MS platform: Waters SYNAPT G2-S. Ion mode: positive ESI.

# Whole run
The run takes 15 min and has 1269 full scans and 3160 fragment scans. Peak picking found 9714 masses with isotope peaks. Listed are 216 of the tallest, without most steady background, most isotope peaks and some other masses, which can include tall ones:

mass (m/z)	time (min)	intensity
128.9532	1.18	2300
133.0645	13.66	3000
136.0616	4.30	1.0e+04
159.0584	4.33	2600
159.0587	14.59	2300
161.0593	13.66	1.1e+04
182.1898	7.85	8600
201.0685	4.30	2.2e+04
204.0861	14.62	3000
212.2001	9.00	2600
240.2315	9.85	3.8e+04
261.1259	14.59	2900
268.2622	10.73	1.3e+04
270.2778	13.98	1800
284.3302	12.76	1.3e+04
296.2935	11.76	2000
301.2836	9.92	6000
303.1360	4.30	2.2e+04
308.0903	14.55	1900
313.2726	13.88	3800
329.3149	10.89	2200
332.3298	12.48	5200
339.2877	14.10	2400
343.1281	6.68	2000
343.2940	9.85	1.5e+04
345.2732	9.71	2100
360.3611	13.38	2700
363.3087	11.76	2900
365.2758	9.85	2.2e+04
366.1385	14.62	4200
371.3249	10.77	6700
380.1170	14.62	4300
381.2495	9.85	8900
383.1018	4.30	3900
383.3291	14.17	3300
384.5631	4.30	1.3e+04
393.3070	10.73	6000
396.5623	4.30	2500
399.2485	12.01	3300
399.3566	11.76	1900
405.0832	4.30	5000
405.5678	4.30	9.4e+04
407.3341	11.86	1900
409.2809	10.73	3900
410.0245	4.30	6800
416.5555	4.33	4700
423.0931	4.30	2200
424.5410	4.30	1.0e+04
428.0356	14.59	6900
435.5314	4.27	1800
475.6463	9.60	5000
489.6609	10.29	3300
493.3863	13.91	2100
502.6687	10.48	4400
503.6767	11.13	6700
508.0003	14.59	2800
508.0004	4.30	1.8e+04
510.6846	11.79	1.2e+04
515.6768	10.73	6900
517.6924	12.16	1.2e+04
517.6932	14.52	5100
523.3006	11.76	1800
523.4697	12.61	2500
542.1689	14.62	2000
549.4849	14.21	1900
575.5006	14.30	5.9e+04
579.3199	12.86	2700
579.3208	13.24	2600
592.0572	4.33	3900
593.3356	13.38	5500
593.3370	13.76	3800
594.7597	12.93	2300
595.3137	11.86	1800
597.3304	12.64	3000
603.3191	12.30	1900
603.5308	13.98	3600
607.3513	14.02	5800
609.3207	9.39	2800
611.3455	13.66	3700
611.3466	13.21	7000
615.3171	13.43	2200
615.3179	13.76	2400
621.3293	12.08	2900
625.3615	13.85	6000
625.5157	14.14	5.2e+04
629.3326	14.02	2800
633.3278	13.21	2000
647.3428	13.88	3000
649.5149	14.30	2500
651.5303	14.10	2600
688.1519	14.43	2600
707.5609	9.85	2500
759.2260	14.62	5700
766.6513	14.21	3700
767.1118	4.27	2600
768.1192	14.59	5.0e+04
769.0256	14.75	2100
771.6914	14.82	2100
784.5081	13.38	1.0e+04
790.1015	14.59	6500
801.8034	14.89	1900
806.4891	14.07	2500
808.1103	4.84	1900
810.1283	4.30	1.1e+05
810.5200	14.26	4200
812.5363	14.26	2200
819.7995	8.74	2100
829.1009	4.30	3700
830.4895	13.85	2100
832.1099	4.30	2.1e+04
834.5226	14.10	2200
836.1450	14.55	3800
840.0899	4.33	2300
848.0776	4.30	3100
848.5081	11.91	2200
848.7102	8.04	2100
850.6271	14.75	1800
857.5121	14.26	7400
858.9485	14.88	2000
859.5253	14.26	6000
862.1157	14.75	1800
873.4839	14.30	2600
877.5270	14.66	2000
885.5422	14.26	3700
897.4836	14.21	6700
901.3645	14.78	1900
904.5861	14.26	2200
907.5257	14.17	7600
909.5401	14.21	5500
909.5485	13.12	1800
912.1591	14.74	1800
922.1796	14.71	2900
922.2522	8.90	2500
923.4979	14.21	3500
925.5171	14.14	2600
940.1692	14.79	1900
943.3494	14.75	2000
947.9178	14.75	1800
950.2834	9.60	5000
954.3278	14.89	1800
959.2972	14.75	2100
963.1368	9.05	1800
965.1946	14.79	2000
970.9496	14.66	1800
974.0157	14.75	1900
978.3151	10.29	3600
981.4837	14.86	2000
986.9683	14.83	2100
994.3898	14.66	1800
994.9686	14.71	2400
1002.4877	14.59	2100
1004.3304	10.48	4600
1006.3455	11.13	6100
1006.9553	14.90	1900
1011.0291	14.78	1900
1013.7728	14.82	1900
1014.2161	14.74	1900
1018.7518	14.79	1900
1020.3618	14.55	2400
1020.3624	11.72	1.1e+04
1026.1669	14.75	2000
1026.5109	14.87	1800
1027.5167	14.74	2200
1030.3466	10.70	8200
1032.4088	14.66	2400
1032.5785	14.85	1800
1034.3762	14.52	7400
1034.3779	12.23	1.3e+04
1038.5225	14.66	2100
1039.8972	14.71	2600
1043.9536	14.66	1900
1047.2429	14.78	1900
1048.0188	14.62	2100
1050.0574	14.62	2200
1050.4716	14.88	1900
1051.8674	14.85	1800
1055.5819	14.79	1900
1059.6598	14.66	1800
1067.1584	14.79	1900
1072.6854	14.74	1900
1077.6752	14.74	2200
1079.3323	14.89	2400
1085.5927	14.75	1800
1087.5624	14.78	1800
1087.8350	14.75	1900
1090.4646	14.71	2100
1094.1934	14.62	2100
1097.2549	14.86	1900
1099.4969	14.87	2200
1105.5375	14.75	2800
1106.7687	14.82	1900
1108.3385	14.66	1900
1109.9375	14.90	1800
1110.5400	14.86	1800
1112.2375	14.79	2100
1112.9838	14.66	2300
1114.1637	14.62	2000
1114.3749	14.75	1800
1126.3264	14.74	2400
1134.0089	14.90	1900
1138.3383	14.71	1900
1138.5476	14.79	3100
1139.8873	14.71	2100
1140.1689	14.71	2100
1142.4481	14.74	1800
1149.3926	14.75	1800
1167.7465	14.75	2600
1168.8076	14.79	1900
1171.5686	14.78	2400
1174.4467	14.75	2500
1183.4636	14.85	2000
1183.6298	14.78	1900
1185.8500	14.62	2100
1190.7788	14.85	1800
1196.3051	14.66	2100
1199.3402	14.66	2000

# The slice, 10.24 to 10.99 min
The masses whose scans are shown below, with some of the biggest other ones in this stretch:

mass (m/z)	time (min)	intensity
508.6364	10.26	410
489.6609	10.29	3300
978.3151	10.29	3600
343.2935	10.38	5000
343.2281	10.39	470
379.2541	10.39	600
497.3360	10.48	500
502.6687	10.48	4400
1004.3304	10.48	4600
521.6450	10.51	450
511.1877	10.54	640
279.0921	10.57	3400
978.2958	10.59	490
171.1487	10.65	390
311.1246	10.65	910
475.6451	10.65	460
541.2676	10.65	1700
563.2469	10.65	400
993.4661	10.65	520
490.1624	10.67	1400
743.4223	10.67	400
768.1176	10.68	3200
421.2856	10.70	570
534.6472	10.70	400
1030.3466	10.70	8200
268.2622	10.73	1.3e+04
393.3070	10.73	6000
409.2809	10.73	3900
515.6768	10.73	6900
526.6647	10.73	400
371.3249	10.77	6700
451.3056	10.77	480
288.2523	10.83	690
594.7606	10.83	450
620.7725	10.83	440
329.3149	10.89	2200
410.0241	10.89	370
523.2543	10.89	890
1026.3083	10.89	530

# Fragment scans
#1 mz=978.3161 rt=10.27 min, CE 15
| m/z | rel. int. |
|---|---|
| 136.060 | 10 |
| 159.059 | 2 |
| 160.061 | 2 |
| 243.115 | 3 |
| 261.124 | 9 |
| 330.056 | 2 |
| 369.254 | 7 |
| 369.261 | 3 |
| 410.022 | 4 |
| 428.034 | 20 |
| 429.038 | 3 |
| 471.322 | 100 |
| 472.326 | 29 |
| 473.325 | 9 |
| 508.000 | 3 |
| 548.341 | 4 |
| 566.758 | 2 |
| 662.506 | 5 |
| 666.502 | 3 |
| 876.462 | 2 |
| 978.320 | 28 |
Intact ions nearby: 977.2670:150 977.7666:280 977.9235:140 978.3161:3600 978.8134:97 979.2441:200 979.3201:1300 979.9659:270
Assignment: Ion C35H63N7O17P3S+, likely [M+H]+ of C35H62N7O17P3S; structure open. Class: Fatty Acyls.
Possible structures for C35H62N7O17P3S [M+H]+ (probability): myristoylCoA, CCCCCCCCCCCCCC(=O)SCCNC(=O)CCNC(=O)C(O)C(C)(C)COP(=O)(O)OP(=O)(O)OCC1OC(n2cnc3c(N)ncnc32)C(O)C1OP(=O)(O)O: 5% | CCCCCCCCCC(C)CCC(=O)SCCNC(=O)CCNC(=O)C(O)C(C)(C)COP(=O)(O)OP(=O)(O)OCC1OC(n2cnc3c(N)ncnc32)C(O)C1OP(=O)(O)O: 4% | CCCCCCC(C)CCCCCC(=O)SCCNC(=O)CCNC(=O)C(O)C(C)(C)COP(=O)(O)OP(=O)(O)OCC1OC(n2cnc3c(N)ncnc32)C(O)C1OP(=O)(O)O: 3% | not listed: 88%

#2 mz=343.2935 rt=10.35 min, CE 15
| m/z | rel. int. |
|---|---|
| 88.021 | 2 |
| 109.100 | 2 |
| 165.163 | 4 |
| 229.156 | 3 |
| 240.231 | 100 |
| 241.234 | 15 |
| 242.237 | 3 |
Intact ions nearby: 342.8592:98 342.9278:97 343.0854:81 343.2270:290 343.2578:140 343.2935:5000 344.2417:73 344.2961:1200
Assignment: Composition C19H39N2O3+; not identified further. Class: Carboxylic acids and derivatives.

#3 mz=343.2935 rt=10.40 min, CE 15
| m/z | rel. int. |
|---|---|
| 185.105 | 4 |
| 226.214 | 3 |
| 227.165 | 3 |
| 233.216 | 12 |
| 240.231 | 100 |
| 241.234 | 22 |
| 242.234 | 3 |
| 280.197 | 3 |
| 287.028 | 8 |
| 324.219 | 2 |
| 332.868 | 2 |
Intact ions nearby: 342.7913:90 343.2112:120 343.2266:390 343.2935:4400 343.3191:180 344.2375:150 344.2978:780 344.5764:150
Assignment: Composition C19H39N2O3+; not identified further. Class: Carboxylic acids and derivatives.

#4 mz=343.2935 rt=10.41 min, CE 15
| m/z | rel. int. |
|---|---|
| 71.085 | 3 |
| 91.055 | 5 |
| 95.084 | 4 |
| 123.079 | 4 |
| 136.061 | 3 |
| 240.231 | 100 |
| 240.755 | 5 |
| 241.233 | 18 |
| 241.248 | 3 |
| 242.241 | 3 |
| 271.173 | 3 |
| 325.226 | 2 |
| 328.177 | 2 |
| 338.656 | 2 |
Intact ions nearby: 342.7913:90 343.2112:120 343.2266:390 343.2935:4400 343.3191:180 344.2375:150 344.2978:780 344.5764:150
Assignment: Composition C19H39N2O3+; not identified further. Class: Carboxylic acids and derivatives.

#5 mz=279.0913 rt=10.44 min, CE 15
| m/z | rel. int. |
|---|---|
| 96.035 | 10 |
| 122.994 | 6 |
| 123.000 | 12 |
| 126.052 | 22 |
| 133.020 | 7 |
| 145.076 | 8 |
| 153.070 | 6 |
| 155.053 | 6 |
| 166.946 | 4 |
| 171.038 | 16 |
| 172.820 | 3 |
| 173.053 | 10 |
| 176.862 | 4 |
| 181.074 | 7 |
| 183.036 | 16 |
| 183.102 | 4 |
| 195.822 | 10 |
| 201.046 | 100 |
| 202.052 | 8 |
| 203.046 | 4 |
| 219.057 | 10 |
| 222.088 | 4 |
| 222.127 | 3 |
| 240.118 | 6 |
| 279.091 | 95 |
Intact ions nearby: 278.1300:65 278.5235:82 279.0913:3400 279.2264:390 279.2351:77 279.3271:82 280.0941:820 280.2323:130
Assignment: Triphenylphosphine oxide, O=P(c1ccccc1)(c1ccccc1)c1ccccc1; C18H15OP, [M+H]+. No standard was run.
Possible structures for C18H15OP [M+H]+ (probability): Triphenylphosphine oxide, O=P(c1ccccc1)(c1ccccc1)c1ccccc1: 100% | not listed: 0%

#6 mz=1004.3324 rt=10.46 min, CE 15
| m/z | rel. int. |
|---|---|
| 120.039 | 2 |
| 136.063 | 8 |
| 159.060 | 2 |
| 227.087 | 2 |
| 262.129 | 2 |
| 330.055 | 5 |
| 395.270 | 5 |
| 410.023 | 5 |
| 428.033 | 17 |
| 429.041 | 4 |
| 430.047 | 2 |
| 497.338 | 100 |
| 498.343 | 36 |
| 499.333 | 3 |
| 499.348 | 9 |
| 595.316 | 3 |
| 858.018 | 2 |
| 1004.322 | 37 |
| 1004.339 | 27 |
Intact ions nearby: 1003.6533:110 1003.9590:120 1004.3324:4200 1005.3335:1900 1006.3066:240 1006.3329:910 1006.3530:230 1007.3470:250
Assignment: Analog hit: Linoleoyl-CoA | CCCCCC=CCC=CCCCCCCCC(=O)SCCN=C(O)CCN=C(O)C(O)C(C)(C)COP(=O)(O)OP(=O)(O)OCC1OC(n2cnc3c(N)ncnc32)C(O)C1OP(=O)(O)O | [M+H]+ | delta -26.0157 | -C2H2. 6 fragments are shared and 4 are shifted. Formula C37H64N7O17P3S, [M+H]+. Probably C2H2 fewer; the site is not known. The scaffold is a hypothesis.

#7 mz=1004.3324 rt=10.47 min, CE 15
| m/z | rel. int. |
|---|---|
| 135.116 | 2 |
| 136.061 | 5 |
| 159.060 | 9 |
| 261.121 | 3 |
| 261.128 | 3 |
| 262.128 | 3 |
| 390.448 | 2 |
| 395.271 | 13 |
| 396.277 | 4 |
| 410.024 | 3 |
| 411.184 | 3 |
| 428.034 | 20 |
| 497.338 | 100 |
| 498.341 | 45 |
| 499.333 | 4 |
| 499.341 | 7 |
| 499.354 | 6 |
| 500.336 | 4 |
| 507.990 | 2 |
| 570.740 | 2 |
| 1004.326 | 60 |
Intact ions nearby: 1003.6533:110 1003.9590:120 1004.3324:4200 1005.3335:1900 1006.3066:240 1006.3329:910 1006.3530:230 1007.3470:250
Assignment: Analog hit: myristoylCoA | CCCCCCCCCCCCCC(=O)SCCNC(=O)CCNC(=O)C(O)C(C)(C)COP(=O)(O)OP(=O)(O)OCC1OC(n2cnc3c(N)ncnc32)C(O)C1OP(=O)(O)O | [M+H]+ | delta +26.0157 | +C2H2. 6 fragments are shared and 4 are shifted. That gives C37H64N7O17P3S ([M+H]+). Probably C2H2 more (two carbons and a double bond); the site is not known. The scaffold is a hypothesis.

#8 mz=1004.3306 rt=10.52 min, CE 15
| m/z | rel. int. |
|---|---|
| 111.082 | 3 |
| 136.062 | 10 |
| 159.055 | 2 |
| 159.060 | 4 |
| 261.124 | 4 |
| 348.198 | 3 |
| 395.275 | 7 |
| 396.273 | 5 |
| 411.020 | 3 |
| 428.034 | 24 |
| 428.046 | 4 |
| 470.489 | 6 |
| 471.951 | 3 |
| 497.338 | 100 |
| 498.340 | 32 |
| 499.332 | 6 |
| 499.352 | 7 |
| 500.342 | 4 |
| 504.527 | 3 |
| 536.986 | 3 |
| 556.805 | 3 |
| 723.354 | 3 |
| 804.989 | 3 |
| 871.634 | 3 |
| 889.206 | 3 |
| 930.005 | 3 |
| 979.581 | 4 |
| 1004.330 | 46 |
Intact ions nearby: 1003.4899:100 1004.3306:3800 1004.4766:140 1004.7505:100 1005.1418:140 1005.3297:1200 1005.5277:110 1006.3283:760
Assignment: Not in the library, but it fragments like Linoleoyl-CoA (CCCCCC=CCC=CCCCCCCCC(=O)SCCN=C(O)CCN=C(O)C(O)C(C)(C)COP(=O)(O)OP(=O)(O)OCC1OC(n2cnc3c(N)ncnc32)C(O)C1OP(=O)(O)O) offset by -26.0157 = -C2H2. 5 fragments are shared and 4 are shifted. Ion C37H65N7O17P3S+, neutral C37H64N7O17P3S. Treat the relationship as a lead only.

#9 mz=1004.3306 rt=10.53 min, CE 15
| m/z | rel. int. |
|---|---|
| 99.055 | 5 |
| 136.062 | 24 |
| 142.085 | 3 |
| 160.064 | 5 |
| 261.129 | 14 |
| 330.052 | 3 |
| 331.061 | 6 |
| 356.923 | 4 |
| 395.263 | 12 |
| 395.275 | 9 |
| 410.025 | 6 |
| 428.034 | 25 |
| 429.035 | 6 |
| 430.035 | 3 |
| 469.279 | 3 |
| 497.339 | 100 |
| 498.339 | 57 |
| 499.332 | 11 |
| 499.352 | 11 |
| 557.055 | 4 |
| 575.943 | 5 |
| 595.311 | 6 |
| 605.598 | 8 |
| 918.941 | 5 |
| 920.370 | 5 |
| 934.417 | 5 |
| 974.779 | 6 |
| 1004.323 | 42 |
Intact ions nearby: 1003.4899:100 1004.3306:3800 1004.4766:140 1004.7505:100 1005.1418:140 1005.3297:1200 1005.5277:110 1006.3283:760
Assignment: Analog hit: myristoylCoA | CCCCCCCCCCCCCC(=O)SCCNC(=O)CCNC(=O)C(O)C(C)(C)COP(=O)(O)OP(=O)(O)OCC1OC(n2cnc3c(N)ncnc32)C(O)C1OP(=O)(O)O | [M+H]+ | delta +26.0157 | +C2H2. 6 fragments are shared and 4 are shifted. So [M+H]+ of C37H64N7O17P3S. Treat the relationship as a lead only.

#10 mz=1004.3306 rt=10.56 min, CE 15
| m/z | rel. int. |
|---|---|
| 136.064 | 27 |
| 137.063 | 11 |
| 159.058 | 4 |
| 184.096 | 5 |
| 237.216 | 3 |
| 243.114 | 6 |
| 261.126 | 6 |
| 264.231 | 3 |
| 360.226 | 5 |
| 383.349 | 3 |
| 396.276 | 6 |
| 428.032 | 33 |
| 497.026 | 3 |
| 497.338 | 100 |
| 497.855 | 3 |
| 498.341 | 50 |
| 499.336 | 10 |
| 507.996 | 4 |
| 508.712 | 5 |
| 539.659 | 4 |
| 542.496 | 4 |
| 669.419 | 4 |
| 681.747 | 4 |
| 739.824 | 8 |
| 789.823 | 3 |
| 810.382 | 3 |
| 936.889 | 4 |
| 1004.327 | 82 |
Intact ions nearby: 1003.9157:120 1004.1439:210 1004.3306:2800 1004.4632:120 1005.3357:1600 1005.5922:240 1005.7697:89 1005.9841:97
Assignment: Level 3: related to the [M+H]+ ion of Linoleoyl-CoA, CCCCCC=CCC=CCCCCCCCC(=O)SCCN=C(O)CCN=C(O)C(O)C(C)(C)COP(=O)(O)OP(=O)(O)OCC1OC(n2cnc3c(N)ncnc32)C(O)C1OP(=O)(O)O, with -C2H2 (-26.0157 Da). (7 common, 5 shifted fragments) So [M+H]+ of C37H64N7O17P3S. The formula is firmer than the structure.

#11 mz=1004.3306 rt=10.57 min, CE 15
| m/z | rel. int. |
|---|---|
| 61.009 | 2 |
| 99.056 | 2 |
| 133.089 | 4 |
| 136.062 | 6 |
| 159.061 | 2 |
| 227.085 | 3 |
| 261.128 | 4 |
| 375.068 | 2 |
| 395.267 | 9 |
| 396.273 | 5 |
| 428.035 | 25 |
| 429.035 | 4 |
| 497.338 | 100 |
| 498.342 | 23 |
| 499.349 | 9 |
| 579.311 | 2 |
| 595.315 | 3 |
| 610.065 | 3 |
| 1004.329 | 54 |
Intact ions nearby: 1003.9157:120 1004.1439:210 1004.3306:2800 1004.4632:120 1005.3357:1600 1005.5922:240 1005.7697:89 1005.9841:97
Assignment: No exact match. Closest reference: Linoleoyl-CoA, CCCCCC=CCC=CCCCCCCCC(=O)SCCN=C(O)CCN=C(O)C(O)C(C)(C)COP(=O)(O)OP(=O)(O)OCC1OC(n2cnc3c(N)ncnc32)C(O)C1OP(=O)(O)O ([M+H]+ 1030.3522), shifted by -26.0157 (-C2H2). 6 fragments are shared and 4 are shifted. Ion C37H65N7O17P3S+, neutral C37H64N7O17P3S. Probably C2H2 fewer; the site is not known. The link is tentative.

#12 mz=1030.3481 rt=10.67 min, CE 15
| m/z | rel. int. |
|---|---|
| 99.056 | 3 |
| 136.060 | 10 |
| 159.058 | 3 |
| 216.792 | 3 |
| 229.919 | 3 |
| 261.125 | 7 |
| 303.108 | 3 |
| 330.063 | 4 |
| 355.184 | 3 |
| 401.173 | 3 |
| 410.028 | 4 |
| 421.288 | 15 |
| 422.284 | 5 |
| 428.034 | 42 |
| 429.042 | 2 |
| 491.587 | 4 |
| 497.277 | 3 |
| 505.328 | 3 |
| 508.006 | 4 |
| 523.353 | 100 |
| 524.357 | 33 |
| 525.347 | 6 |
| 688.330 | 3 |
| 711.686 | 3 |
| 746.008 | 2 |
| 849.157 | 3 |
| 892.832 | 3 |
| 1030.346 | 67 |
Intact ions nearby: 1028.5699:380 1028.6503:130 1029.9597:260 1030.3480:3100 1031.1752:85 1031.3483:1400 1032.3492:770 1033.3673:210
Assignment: [M+H]+ of C39H66N7O17P3S. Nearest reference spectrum Linoleoyl-CoA, CCCCCC=CCC=CCCCCCCCC(=O)SCCN=C(O)CCN=C(O)C(O)C(C)(C)COP(=O)(O)OP(=O)(O)OCC1OC(n2cnc3c(N)ncnc32)C(O)C1OP(=O)(O)O; the fit is partial, so an isomer is as likely. Branching and double-bond position are not determined by this spectrum.

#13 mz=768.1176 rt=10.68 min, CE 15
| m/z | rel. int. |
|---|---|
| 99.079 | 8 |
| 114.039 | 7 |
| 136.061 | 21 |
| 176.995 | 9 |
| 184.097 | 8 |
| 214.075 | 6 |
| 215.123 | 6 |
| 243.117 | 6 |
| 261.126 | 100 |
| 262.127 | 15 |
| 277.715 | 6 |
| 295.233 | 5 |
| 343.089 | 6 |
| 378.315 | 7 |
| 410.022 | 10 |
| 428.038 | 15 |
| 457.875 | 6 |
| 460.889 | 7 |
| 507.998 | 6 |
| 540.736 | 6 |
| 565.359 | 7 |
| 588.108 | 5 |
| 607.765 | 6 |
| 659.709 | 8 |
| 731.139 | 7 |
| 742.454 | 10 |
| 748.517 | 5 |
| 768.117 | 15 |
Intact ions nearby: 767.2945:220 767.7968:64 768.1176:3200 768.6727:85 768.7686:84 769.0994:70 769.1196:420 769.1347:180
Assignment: [M+H]+ of C21H36N7O16P3S, probably Coenzyme a, CC(C)(COP(=O)(O)OP(=O)(O)OCC1OC(n2cnc3c(N)ncnc32)C(O)C1OP(=O)(O)O)C(O)C(=O)NCCC(=O)NCCS. Class: Purine nucleotides.
Possible structures for C21H36N7O16P3S [M+H]+ (probability): Coenzyme a, CC(C)(COP(=O)(O)OP(=O)(O)OCC1OC(n2cnc3c(N)ncnc32)C(O)C1OP(=O)(O)O)C(O)C(=O)NCCC(=O)NCCS: 78% | CC(C)(COP(=O)(O)OP(=O)(O)OCC1OC(n2cnc3c(N)ncnc32)C(OP(=O)(O)O)C1O)C(O)C(=O)NCCC(=O)NCCS: 11% | CC(C)(COP(=O)(OCC1OC(n2cnc3c(N)ncnc32)C(O)C1OP(=O)(O)O)OP(=O)(O)O)C(O)C(=O)NCCC(=O)NCCS: 4% | CC(C)(CC(O)C(=O)NCCC(=O)NCCS)OP(=O)(O)OP(=O)(O)OCC1OC(n2cnc3c(N)ncnc32)C(O)C1OP(=O)(O)O: 4% | not listed: 3%

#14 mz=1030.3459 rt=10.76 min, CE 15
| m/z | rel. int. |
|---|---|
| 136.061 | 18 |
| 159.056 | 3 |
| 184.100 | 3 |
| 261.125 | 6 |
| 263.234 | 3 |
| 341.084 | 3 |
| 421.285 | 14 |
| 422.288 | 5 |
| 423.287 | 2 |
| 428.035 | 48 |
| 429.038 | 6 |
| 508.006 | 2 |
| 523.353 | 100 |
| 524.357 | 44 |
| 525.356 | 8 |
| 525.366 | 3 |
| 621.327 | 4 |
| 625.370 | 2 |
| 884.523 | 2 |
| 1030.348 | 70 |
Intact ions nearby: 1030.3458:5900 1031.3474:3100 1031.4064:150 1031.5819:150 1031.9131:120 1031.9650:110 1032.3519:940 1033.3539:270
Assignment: C39H66N7O17P3S, seen as [M+H]+. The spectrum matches Linoleoyl-CoA, CCCCCC=CCC=CCCCCCCCC(=O)SCCN=C(O)CCN=C(O)C(O)C(C)(C)COP(=O)(O)OP(=O)(O)OCC1OC(n2cnc3c(N)ncnc32)C(O)C1OP(=O)(O)O (MSI level 2). Chain, branch and double-bond positions are not determined.

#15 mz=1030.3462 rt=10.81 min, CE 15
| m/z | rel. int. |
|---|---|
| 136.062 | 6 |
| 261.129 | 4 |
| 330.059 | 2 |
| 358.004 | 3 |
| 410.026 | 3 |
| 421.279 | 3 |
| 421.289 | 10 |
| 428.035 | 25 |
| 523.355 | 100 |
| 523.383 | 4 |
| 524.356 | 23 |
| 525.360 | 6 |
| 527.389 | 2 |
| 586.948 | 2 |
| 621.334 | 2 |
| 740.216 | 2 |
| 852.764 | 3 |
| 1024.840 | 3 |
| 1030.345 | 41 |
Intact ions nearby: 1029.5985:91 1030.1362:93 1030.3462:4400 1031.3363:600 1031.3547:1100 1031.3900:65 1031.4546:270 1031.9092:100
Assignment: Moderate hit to Linoleoyl-CoA, CCCCCC=CCC=CCCCCCCCC(=O)SCCN=C(O)CCN=C(O)C(O)C(C)(C)COP(=O)(O)OP(=O)(O)OCC1OC(n2cnc3c(N)ncnc32)C(O)C1OP(=O)(O)O; C39H66N7O17P3S as [M+H]+. The formula is firmer than the structure. Branching and double-bond position are not determined by this spectrum.

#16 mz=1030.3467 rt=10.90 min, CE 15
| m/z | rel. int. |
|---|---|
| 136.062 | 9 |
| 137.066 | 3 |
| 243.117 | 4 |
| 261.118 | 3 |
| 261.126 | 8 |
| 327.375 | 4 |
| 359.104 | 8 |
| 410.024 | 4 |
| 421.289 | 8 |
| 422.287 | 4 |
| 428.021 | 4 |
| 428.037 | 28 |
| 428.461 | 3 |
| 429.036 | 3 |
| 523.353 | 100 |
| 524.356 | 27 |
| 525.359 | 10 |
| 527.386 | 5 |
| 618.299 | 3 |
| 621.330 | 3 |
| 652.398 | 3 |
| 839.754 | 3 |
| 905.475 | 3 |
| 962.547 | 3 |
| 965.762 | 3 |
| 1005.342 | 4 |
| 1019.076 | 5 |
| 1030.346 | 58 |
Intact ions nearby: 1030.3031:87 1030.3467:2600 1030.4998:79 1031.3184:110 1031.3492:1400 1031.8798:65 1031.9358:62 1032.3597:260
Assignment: [M+H]+ of C39H66N7O17P3S. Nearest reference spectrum Linoleoyl-CoA, CCCCCC=CCC=CCCCCCCCC(=O)SCCN=C(O)CCN=C(O)C(O)C(C)(C)COP(=O)(O)OP(=O)(O)OCC1OC(n2cnc3c(N)ncnc32)C(O)C1OP(=O)(O)O; the fit is partial, so an isomer is as likely. Chain, branch and double-bond positions are not determined.

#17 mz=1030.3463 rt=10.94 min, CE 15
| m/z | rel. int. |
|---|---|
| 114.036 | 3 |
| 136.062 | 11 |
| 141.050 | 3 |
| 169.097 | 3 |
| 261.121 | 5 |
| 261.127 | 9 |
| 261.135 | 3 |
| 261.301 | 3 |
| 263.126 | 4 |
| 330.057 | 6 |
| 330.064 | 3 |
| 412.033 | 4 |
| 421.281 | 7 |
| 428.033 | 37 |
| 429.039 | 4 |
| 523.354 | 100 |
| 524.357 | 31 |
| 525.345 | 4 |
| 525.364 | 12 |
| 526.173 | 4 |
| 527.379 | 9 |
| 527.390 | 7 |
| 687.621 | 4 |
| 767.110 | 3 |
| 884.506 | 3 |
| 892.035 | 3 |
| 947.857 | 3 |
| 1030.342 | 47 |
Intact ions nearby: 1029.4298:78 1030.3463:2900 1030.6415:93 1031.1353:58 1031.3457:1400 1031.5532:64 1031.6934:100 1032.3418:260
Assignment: Level 3: C39H66N7O17P3S | [M+H]+ | Linoleoyl-CoA or isomer | CCCCCC=CCC=CCCCCCCCC(=O)SCCN=C(O)CCN=C(O)C(O)C(C)(C)COP(=O)(O)OP(=O)(O)OCC1OC(n2cnc3c(N)ncnc32)C(O)C1OP(=O)(O)O The spectrum does not place double bonds or branches.

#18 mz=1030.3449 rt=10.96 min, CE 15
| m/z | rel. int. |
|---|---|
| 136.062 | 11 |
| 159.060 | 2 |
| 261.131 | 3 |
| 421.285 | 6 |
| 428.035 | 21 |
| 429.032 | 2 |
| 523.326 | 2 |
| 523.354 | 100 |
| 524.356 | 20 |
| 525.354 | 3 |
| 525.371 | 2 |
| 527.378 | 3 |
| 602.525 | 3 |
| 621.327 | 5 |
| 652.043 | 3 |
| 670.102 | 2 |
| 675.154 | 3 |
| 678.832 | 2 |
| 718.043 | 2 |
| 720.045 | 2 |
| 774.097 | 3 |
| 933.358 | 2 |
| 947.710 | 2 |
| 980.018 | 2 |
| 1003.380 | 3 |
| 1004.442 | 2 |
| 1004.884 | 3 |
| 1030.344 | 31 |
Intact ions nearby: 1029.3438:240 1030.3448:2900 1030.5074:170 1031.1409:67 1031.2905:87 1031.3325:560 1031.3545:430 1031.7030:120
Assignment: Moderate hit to Linoleoyl-CoA, CCCCCC=CCC=CCCCCCCCC(=O)SCCN=C(O)CCN=C(O)C(O)C(C)(C)COP(=O)(O)OP(=O)(O)OCC1OC(n2cnc3c(N)ncnc32)C(O)C1OP(=O)(O)O; C39H66N7O17P3S as [M+H]+. The formula is firmer than the structure. Branching and double-bond position are not determined by this spectrum.

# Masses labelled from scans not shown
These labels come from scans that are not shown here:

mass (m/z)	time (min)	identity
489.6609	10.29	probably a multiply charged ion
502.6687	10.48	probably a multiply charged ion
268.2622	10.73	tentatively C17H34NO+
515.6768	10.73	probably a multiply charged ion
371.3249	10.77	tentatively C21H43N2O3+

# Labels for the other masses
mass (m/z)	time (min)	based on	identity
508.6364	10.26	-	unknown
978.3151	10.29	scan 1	probably C35H62N7O17P3S [M+H]+
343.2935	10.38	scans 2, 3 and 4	C19H39N2O3+
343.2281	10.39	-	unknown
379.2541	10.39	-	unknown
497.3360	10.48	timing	probably an in-source fragment of the molecule that gives 1004.3304 (C37H64N7O17P3S)
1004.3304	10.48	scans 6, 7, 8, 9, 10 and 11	probably C37H64N7O17P3S [M+H]+
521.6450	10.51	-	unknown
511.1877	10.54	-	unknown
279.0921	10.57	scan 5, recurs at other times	Triphenylphosphine oxide, C18H15OP [M+H]+, usually a lab contaminant (perhaps background, or a peak's tail)
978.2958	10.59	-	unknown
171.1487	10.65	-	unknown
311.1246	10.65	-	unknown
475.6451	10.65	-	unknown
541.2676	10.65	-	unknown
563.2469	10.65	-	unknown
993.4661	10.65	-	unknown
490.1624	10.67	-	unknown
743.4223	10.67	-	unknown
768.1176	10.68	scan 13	likely Coenzyme a, C21H36N7O16P3S [M+H]+
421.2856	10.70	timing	probably an in-source fragment of the molecule that gives 1030.3466 (putatively Linoleoyl-CoA or an isomer)
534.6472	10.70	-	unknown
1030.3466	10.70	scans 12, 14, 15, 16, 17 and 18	putatively Linoleoyl-CoA or an isomer, C39H66N7O17P3S [M+H]+
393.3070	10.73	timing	probably [M+Na]+ of the molecule that gives 371.3249 (tentatively C21H42N2O3)
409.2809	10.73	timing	probably [M+K]+ of the molecule that gives 371.3249 (tentatively C21H42N2O3)
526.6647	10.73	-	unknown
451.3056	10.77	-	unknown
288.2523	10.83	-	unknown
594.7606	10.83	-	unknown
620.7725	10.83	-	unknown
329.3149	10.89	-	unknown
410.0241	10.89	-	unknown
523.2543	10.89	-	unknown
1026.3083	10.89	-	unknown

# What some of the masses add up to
- At 10.48 min, 2 masses probably come from one molecule, C37H64N7O17P3S: 1004.3304 [M+H]+ and 497.3360 fragment.
- At 10.70 min, 2 masses probably come from one molecule, putatively Linoleoyl-CoA or an isomer (C39H66N7O17P3S): 1030.3466 [M+H]+ and 421.2856 fragment.
- At 10.77 min, 3 masses probably come from one molecule, C21H42N2O3: 371.3249 [M+H]+, 393.3070 [M+Na]+ and 409.2809 [M+K]+.